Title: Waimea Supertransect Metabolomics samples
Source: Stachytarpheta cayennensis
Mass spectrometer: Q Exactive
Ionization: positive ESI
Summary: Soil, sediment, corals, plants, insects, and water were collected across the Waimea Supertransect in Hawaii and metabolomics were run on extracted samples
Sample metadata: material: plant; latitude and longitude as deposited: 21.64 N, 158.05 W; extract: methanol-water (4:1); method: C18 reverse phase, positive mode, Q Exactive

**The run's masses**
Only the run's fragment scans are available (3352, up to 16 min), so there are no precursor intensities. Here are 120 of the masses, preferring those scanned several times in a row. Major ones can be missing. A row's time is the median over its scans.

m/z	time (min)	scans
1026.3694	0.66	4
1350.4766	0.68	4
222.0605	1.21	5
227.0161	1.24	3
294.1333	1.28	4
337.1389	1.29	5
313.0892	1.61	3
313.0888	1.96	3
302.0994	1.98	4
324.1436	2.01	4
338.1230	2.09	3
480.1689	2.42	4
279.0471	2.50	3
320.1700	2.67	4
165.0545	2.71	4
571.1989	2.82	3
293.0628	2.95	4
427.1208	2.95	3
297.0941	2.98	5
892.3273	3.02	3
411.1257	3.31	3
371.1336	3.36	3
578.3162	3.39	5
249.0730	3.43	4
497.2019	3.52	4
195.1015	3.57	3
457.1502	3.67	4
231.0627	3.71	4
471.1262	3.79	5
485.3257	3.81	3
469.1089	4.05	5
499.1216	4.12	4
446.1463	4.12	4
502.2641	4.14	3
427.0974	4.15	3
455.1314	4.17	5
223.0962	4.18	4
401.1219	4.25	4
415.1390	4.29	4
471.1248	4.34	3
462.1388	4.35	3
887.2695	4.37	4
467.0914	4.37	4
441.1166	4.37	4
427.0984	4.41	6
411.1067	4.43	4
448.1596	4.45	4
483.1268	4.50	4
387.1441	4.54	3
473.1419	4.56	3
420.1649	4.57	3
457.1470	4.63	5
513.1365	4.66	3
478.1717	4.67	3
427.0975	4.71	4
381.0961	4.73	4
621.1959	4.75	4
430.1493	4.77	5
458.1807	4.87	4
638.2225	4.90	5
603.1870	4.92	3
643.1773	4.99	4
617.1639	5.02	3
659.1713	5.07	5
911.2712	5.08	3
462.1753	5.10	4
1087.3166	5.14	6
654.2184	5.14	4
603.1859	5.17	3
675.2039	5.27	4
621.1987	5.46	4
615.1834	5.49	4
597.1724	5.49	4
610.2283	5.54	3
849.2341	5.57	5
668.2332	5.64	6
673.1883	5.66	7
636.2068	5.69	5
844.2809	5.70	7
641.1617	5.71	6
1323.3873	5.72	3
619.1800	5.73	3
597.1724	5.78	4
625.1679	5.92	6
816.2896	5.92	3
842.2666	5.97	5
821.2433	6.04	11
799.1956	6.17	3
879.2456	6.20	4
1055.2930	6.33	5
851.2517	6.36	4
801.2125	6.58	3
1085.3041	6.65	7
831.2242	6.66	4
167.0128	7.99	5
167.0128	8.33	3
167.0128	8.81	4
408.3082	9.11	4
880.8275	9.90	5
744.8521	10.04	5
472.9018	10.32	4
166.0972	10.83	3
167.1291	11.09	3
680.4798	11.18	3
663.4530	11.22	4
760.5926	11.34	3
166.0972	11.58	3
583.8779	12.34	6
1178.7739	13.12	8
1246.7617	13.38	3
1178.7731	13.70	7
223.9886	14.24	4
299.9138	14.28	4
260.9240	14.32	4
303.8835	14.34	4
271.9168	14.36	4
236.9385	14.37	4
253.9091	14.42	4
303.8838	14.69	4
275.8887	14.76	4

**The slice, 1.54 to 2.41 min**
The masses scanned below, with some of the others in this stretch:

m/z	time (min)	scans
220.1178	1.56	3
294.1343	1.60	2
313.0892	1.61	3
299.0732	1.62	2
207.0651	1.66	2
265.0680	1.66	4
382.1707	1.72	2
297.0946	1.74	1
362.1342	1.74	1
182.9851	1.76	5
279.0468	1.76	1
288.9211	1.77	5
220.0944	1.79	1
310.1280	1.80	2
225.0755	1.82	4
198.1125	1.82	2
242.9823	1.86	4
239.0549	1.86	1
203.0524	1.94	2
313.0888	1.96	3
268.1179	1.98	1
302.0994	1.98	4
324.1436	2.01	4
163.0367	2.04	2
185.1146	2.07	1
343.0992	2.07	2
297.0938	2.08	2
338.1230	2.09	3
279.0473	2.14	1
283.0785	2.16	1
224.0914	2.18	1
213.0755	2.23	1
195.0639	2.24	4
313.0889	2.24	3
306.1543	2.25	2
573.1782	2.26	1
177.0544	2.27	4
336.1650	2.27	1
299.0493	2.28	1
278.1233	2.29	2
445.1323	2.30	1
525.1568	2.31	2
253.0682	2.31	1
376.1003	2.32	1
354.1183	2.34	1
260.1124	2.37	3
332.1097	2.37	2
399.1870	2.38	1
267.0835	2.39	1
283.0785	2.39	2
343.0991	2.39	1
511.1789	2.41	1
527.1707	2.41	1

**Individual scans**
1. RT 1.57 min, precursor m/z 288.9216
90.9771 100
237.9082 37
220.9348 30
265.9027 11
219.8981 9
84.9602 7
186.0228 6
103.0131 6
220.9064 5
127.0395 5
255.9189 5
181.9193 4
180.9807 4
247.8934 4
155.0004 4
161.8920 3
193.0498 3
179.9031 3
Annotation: Reads as inorganic or metal-containing ion. (p = 0.80)

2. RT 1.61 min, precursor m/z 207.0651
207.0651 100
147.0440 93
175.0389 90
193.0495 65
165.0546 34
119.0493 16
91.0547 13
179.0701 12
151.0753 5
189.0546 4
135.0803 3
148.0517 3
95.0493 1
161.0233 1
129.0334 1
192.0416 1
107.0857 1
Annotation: Ion formula C11H11O4+; adduct and structure open. (p = 1.00).
Assigned peaks: 91.0547 = C7H7+; 119.0493 = C8H7O+ loss of C3H4O3; 147.0440 = C9H7O2+ loss of C2H4O2; 151.0753 = C9H11O2+ loss of C2O2; 165.0546 = C9H9O3+ loss of C2H2O; 175.0389 = C10H7O3+ loss of CH4O; 179.0701 = C10H11O3+ loss of CO; 189.0546 = C11H9O3+ loss of H2O; 193.0495 = C10H9O4+ loss of CH2; 207.0651 = precursor

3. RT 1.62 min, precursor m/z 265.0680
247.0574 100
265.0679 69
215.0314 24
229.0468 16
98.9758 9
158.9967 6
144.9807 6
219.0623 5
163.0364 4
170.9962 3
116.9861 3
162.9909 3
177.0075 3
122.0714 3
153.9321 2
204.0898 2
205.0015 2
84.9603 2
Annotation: Likely formula C11H14O6 ([M+Na]+, ion C11H14NaO6+). (p = 0.96).
Assigned peaks: 163.0364 = C7H8NaO3+; 219.0623 = C10H12NaO4+ loss of CH2O2; 247.0574 = C11H12NaO5+ loss of H2O; 265.0679 = precursor
Chance of each structure for C11H14O6 [M+Na]+: 11% COC(=O)C1=COC(O)C2C(C)=CC(O)C12O; 6% COC(=O)C1=COC(O)C2C1C=CC2(O)CO; 4% COC(=O)C1=COC(O)=C2C(C)(O)CCC12O; 4% COC(=O)C1=COC(O)C2C(CO)=CCC12O (in silico); 75% none of these

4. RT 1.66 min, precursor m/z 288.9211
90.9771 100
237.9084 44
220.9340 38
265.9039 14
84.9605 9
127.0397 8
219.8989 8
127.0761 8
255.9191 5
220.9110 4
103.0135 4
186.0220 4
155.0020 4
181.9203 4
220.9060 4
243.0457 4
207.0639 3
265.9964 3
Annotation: Reads as inorganic or metal-containing ion. (p = 0.80)

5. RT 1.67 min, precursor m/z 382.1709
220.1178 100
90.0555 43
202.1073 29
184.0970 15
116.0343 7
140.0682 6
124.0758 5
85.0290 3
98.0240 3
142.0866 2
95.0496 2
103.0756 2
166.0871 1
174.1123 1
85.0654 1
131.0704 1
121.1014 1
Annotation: Tentatively CC(C)(COC1OC(CO)C(O)C(O)C1O)C(O)C(=O)NCCC(=O)O or a related isomer (C15H27NO10, [M+H]+). (p = 0.68). Class: Fatty Acyls.
Assigned peaks: 90.0555 = C3H8NO2+; 116.0343 = C4H6NO3+; 124.0758 = C7H10NO+; 184.0970 = C9H14NO3+; 202.1073 = C9H16NO4+; 220.1178 = C9H18NO5+
Chance of each structure for C15H27NO10 [M+H]+: 23% CC(C)(COC1OC(CO)C(O)C(O)C1O)C(O)C(=O)NCCC(=O)O; 77% none of these

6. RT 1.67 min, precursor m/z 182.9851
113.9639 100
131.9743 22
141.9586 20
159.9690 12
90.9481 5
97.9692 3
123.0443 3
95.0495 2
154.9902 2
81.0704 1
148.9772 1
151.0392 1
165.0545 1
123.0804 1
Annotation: Reads as inorganic or metal-containing ion. (p = 0.80)

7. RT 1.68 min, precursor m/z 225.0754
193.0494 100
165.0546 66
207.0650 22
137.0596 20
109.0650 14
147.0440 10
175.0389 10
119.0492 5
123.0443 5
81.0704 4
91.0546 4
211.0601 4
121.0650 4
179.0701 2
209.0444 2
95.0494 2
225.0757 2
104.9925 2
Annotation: Ion formula C11H13O5+; adduct and structure open. (p = 1.00).
Assigned peaks: 81.0704 = C6H9+; 109.0650 = C7H9O+; 119.0492 = C8H7O+; 123.0443 = C7H7O2+; 137.0596 = C8H9O2+ loss of C3H4O3; 147.0440 = C9H7O2+ loss of C2H6O3; 165.0546 = C9H9O3+ loss of C2H4O2; 175.0389 = C10H7O3+; 193.0494 = C10H9O4+ loss of CH4O; 207.0650 = C11H11O4+ loss of H2O; 225.0757 = precursor

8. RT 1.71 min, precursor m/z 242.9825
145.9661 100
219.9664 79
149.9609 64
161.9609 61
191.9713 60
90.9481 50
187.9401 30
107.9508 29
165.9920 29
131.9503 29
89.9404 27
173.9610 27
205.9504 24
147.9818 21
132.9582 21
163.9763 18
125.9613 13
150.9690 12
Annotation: Reads as inorganic or metal-containing ion. (p = 0.80)

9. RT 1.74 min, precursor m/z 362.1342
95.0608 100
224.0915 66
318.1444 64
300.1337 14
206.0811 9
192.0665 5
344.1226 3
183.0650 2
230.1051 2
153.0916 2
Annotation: Ion C17H20N3O6+; neutral C17H19N3O6, RDBE 10; structure open.
Assigned peaks: 95.0608 = C5H7N2+; 192.0665 = C10H10NO3+; 206.0811 = C11H12NO3+; 224.0915 = C11H14NO4+; 318.1444 = C16H20N3O4+ loss of CO2

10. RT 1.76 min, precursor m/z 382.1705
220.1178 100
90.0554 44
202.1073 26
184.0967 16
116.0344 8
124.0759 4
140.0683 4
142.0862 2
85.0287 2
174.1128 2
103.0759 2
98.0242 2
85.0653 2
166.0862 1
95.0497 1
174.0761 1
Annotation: Ion formula C15H28NO10+; adduct and structure open. (p = 1.00).
Assigned peaks: 90.0554 = C3H8NO2+; 116.0344 = C4H6NO3+; 124.0759 = C7H10NO+; 184.0967 = C9H14NO3+; 202.1073 = C9H16NO4+; 220.1178 = C9H18NO5+

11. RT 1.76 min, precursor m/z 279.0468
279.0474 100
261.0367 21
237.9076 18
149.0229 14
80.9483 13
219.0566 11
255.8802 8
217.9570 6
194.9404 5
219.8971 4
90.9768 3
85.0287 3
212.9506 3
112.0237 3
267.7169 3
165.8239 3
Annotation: Reads as inorganic or metal-containing ion. (p = 0.80)

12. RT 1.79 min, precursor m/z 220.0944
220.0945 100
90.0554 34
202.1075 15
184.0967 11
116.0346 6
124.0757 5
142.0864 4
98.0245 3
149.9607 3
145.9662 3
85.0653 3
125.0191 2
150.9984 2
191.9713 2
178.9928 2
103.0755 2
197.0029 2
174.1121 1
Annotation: Ion formula C10H15NNaO3+; adduct and structure open. This ion alone may not settle the call. (p = 0.94).
Assigned peaks: 85.0653 = C5H9O+; 90.0554 = C3H8NO2+; 98.0245 = C4H4NO2+; 103.0755 = C5H11O2+; 116.0346 = C4H6NO3+; 124.0757 = C7H10NO+ loss of C3H5NaO2; 142.0864 = C7H12NO2+ loss of C3H3NaO; 184.0967 = C9H14NO3+ loss of CHNa; 220.0945 = precursor

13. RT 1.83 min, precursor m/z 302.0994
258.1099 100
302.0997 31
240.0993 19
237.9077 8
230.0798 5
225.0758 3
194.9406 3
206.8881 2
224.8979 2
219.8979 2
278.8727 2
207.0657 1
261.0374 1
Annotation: Likely formula C14H17NO5 ([M+Na]+, ion C14H17NNaO5+). (p = 0.72).
Assigned peaks: 230.0798 = C11H13NNaO3+ loss of C3H4O2; 240.0993 = C13H15NNaO2+ loss of CH2O3; 258.1099 = C13H17NNaO3+ loss of CO2; 302.0997 = precursor

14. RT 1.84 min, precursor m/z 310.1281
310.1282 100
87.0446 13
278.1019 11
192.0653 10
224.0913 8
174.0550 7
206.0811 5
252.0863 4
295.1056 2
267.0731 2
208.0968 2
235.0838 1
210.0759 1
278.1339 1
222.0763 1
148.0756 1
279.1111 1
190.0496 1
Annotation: Likely formula C15H19NO6 ([M+H]+, ion C15H20NO6+). (p = 0.71).
Assigned peaks: 87.0446 = C4H7O2+; 148.0756 = C9H10NO+; 174.0550 = C10H8NO2+; 190.0496 = C10H8NO3+; 192.0653 = C10H10NO3+; 206.0811 = C11H12NO3+; 208.0968 = C11H14NO3+; 210.0759 = C10H12NO4+; 222.0763 = C11H12NO4+ loss of C4H8O2; 224.0913 = C11H14NO4+ loss of C4H6O2; 235.0838 = C12H13NO4+•; 252.0863 = C12H14NO5+ loss of C3H6O; 278.1019 = C14H16NO5+ loss of CH4O; 295.1056 = C14H17NO6+•; 310.1282 = precursor

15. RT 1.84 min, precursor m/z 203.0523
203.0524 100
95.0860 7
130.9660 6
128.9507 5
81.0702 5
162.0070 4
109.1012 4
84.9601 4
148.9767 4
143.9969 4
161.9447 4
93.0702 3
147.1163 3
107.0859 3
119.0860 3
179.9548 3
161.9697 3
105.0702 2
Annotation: By mass alone: 105.0702 C8H9+. No confident formula. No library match.

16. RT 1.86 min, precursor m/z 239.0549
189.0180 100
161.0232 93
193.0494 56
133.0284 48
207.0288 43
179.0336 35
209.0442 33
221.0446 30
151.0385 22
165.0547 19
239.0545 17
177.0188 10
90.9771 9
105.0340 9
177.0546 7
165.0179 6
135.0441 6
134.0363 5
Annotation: Likely formula C11H10O6 ([M+H]+, ion C11H11O6+). (p = 0.96).
Assigned peaks: 105.0340 = C7H5O+; 133.0284 = C8H5O2+; 135.0441 = C8H7O2+; 151.0385 = C8H7O3+ loss of C3H4O3; 161.0232 = C9H5O3+ loss of C2H6O3; 165.0179 = C8H5O4+ loss of C3H6O2; 165.0547 = C9H9O3+ loss of C2H2O3; 177.0188 = C9H5O4+ loss of C2H6O2; 177.0546 = C10H9O3+ loss of CH2O3; 179.0336 = C9H7O4+ loss of C2H4O2; 193.0494 = C10H9O4+ loss of CH2O2; 207.0288 = C10H7O5+ loss of CH4O; 209.0442 = C10H9O5+ loss of CH2O; 221.0446 = C11H9O5+ loss of H2O; 239.0545 = precursor
Chance of each structure for C11H10O6 [M+H]+: 6% COC(=O)C1=CC2OC(=O)C1C1CC(=O)OC21; 5% COC(=O)C1=CC2C(=O)OC1C1OC(=O)CC21; 4% COC1OC(C(=O)O)CC2=C1C(=O)C=CC2=O; 4% COC(=O)C1CC2=C(C(=O)C=CC2=O)C(O)O1; 81% none of these

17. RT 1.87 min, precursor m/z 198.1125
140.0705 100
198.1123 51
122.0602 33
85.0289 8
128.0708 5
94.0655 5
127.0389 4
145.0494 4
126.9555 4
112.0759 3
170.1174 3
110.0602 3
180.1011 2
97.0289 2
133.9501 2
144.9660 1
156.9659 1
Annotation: Ion formula C10H16NO3+; adduct and structure open. (p = 0.99).
Assigned peaks: 85.0289 = C4H5O2+; 94.0655 = C6H8N+; 122.0602 = C7H8NO+ loss of C3H8O2; 128.0708 = C6H10NO2+ loss of C4H6O; 140.0705 = C7H10NO2+ loss of C3H6O; 198.1123 = precursor

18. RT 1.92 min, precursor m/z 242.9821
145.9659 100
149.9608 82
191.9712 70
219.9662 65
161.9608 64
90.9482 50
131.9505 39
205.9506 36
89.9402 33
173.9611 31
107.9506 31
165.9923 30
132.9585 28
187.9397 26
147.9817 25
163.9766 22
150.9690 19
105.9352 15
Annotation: Reads as inorganic or metal-containing ion. (p = 0.80)

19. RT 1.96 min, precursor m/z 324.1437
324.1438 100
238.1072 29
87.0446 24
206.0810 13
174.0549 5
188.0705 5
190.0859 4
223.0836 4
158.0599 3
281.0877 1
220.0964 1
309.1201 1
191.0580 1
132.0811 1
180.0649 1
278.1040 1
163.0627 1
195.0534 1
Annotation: Ion formula probably C16H22NO6+. (p = 0.82).
Assigned peaks: 87.0446 = C4H7O2+; 158.0599 = C10H8NO+; 174.0549 = C10H8NO2+; 188.0705 = C11H10NO2+; 190.0859 = C11H12NO2+; 206.0810 = C11H12NO3+; 220.0964 = C12H14NO3+; 223.0836 = C11H13NO4+•; 238.1072 = C12H16NO4+ loss of C4H6O2; 324.1438 = precursor

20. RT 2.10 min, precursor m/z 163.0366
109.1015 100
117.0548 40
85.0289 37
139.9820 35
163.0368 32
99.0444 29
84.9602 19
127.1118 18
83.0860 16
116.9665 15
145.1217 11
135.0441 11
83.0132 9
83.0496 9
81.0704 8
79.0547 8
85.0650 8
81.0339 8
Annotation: By mass alone: 99.0444 C5H7O2+, 85.0289 C4H5O2+, 83.0496 C5H7O+, 83.0132 C4H3O2+, 81.0339 C5H5O+, 79.0547 C6H7+. No confident formula. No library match.

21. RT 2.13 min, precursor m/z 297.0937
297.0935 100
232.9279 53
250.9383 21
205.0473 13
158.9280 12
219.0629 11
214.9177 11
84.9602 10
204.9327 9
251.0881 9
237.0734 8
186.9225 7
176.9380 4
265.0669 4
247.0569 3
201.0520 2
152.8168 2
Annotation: Likely formula C12H18O7 ([M+Na]+, ion C12H18NaO7+).

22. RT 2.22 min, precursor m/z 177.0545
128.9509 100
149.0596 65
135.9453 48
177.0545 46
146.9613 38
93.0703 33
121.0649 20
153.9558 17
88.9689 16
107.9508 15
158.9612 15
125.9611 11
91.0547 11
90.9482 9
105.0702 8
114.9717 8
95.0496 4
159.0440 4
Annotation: Ion formula probably C10H9O3+. Much of the strong signal is not assigned to this ion.

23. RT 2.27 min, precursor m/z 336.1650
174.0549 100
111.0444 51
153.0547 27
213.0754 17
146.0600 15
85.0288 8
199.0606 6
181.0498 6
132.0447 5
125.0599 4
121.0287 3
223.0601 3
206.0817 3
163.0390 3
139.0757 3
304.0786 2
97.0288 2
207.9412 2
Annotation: By mass alone: 111.0444 C6H7O2+, 85.0288 C4H5O2+. No confident formula. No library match.

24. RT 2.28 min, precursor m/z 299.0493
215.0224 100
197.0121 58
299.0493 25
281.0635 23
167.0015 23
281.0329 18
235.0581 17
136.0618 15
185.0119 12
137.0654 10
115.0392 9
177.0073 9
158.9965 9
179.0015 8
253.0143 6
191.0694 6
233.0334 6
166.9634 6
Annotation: By mass alone: 136.0618 C5H6N5+, 115.0392 C5H7O3+. Possible markers: 136.0618 (protonated adenine). No confident formula. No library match.

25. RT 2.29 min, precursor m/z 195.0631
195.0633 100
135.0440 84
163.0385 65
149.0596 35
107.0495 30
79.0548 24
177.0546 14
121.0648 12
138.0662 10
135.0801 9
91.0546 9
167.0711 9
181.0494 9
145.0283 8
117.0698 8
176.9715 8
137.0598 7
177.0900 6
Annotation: Losses from the precursor: CH4O to 163.0385. By mass alone: 138.0662 C6H8N3O+, 79.0548 C6H7+. No confident formula. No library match.

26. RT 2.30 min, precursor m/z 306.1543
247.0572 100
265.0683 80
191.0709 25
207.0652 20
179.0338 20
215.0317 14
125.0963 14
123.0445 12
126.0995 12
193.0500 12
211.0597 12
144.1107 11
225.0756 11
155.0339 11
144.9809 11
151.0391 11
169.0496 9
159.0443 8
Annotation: By mass alone: 125.0963 C8H13O+, 123.0445 C7H7O2+. No confident formula. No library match.

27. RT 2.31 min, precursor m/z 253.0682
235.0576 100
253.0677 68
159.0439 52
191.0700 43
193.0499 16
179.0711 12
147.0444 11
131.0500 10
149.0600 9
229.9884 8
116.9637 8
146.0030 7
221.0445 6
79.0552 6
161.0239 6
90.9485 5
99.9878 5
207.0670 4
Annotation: Ion formula probably C10H14NaO6+. (p = 0.86).
Assigned peaks: 79.0552 = C6H7+; 131.0500 = C9H7O+; 147.0444 = C9H7O2+; 149.0600 = C9H9O2+; 159.0439 = C10H7O2+; 161.0239 = C9H5O3+; 179.0711 = C10H11O3+; 193.0499 = C10H9O4+; 235.0576 = C10H12NaO5+ loss of H2O; 253.0677 = precursor

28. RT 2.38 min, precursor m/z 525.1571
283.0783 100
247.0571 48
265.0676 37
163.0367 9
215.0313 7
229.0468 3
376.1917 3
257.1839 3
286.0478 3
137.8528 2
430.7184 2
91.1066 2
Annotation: Likely formula C22H30O13 ([M+Na]+, ion C22H30NaO13+). (p = 0.87).
Assigned peaks: 163.0367 = C7H8NaO3+; 215.0313 = C10H8NaO4+; 283.0783 = C11H16NaO7+

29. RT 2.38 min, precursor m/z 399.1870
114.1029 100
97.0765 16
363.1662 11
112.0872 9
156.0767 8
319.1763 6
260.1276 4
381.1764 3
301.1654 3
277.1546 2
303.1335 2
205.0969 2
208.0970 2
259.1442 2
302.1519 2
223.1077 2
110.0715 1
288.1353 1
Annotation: Losses from the precursor: 2 H2O to 363.1662. By mass alone: 156.0767 C6H10N3O2+, 114.1029 C5H12N3+, 112.0872 C5H10N3+, 97.0765 C5H9N2+. Ranked ion formulas (unconfirmed): C17H27N4O7+ 0.47. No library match.

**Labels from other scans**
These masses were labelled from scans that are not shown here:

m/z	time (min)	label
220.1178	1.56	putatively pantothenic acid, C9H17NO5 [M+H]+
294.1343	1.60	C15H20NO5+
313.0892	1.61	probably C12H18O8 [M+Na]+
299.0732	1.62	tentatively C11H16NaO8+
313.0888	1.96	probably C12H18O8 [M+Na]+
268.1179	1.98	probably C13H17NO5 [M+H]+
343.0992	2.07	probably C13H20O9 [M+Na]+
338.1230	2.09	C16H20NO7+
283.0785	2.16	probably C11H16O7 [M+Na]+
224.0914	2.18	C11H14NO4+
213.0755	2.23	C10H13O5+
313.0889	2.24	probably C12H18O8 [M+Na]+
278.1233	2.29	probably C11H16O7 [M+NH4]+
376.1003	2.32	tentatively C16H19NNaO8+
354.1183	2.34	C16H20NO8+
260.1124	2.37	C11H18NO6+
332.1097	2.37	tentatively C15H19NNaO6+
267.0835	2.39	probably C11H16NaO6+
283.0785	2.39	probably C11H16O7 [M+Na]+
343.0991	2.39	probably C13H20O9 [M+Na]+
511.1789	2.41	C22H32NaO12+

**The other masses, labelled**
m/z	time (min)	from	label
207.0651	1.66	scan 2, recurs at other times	C11H11O4+ (perhaps background, or a peak's tail)
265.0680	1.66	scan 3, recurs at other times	probably C11H14O6 [M+Na]+ (perhaps background, or a peak's tail)
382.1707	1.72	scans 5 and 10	tentatively CC(C)(COC1OC(CO)C(O)C(O)C1O)C(O)C(=O)NCCC(=O)O or an isomer, C15H27NO10 [M+H]+
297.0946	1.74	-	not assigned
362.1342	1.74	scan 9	C17H20N3O6+
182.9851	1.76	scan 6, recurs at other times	probably an inorganic or metal-containing ion (perhaps background, or a peak's tail)
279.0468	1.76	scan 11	probably an inorganic or metal-containing ion
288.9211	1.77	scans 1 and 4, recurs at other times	probably an inorganic or metal-containing ion (perhaps background, or a peak's tail)
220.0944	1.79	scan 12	probably C10H15NNaO3+
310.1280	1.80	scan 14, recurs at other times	probably C15H19NO6 [M+H]+ (perhaps background, or a peak's tail)
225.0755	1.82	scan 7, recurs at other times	C11H13O5+ (perhaps background, or a peak's tail)
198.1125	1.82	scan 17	C10H16NO3+
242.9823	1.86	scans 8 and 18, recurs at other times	probably an inorganic or metal-containing ion (perhaps background, or a peak's tail)
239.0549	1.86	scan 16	probably C11H10O6 [M+H]+
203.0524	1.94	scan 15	not assigned
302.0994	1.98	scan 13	probably C14H17NO5 [M+Na]+
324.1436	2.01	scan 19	tentatively C16H22NO6+
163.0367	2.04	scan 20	not assigned
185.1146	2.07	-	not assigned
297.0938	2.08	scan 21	probably C12H18O7 [M+Na]+
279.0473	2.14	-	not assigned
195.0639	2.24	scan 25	not assigned
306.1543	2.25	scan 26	not assigned
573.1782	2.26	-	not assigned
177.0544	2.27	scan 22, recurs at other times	tentatively C10H9O3+ (the spectrum may be mixed) (perhaps background, or a peak's tail)
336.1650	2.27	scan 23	not assigned
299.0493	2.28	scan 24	not assigned
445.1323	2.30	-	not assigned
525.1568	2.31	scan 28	probably C22H30O13 [M+Na]+
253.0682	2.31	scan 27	tentatively C10H14NaO6+
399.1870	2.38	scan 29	not assigned
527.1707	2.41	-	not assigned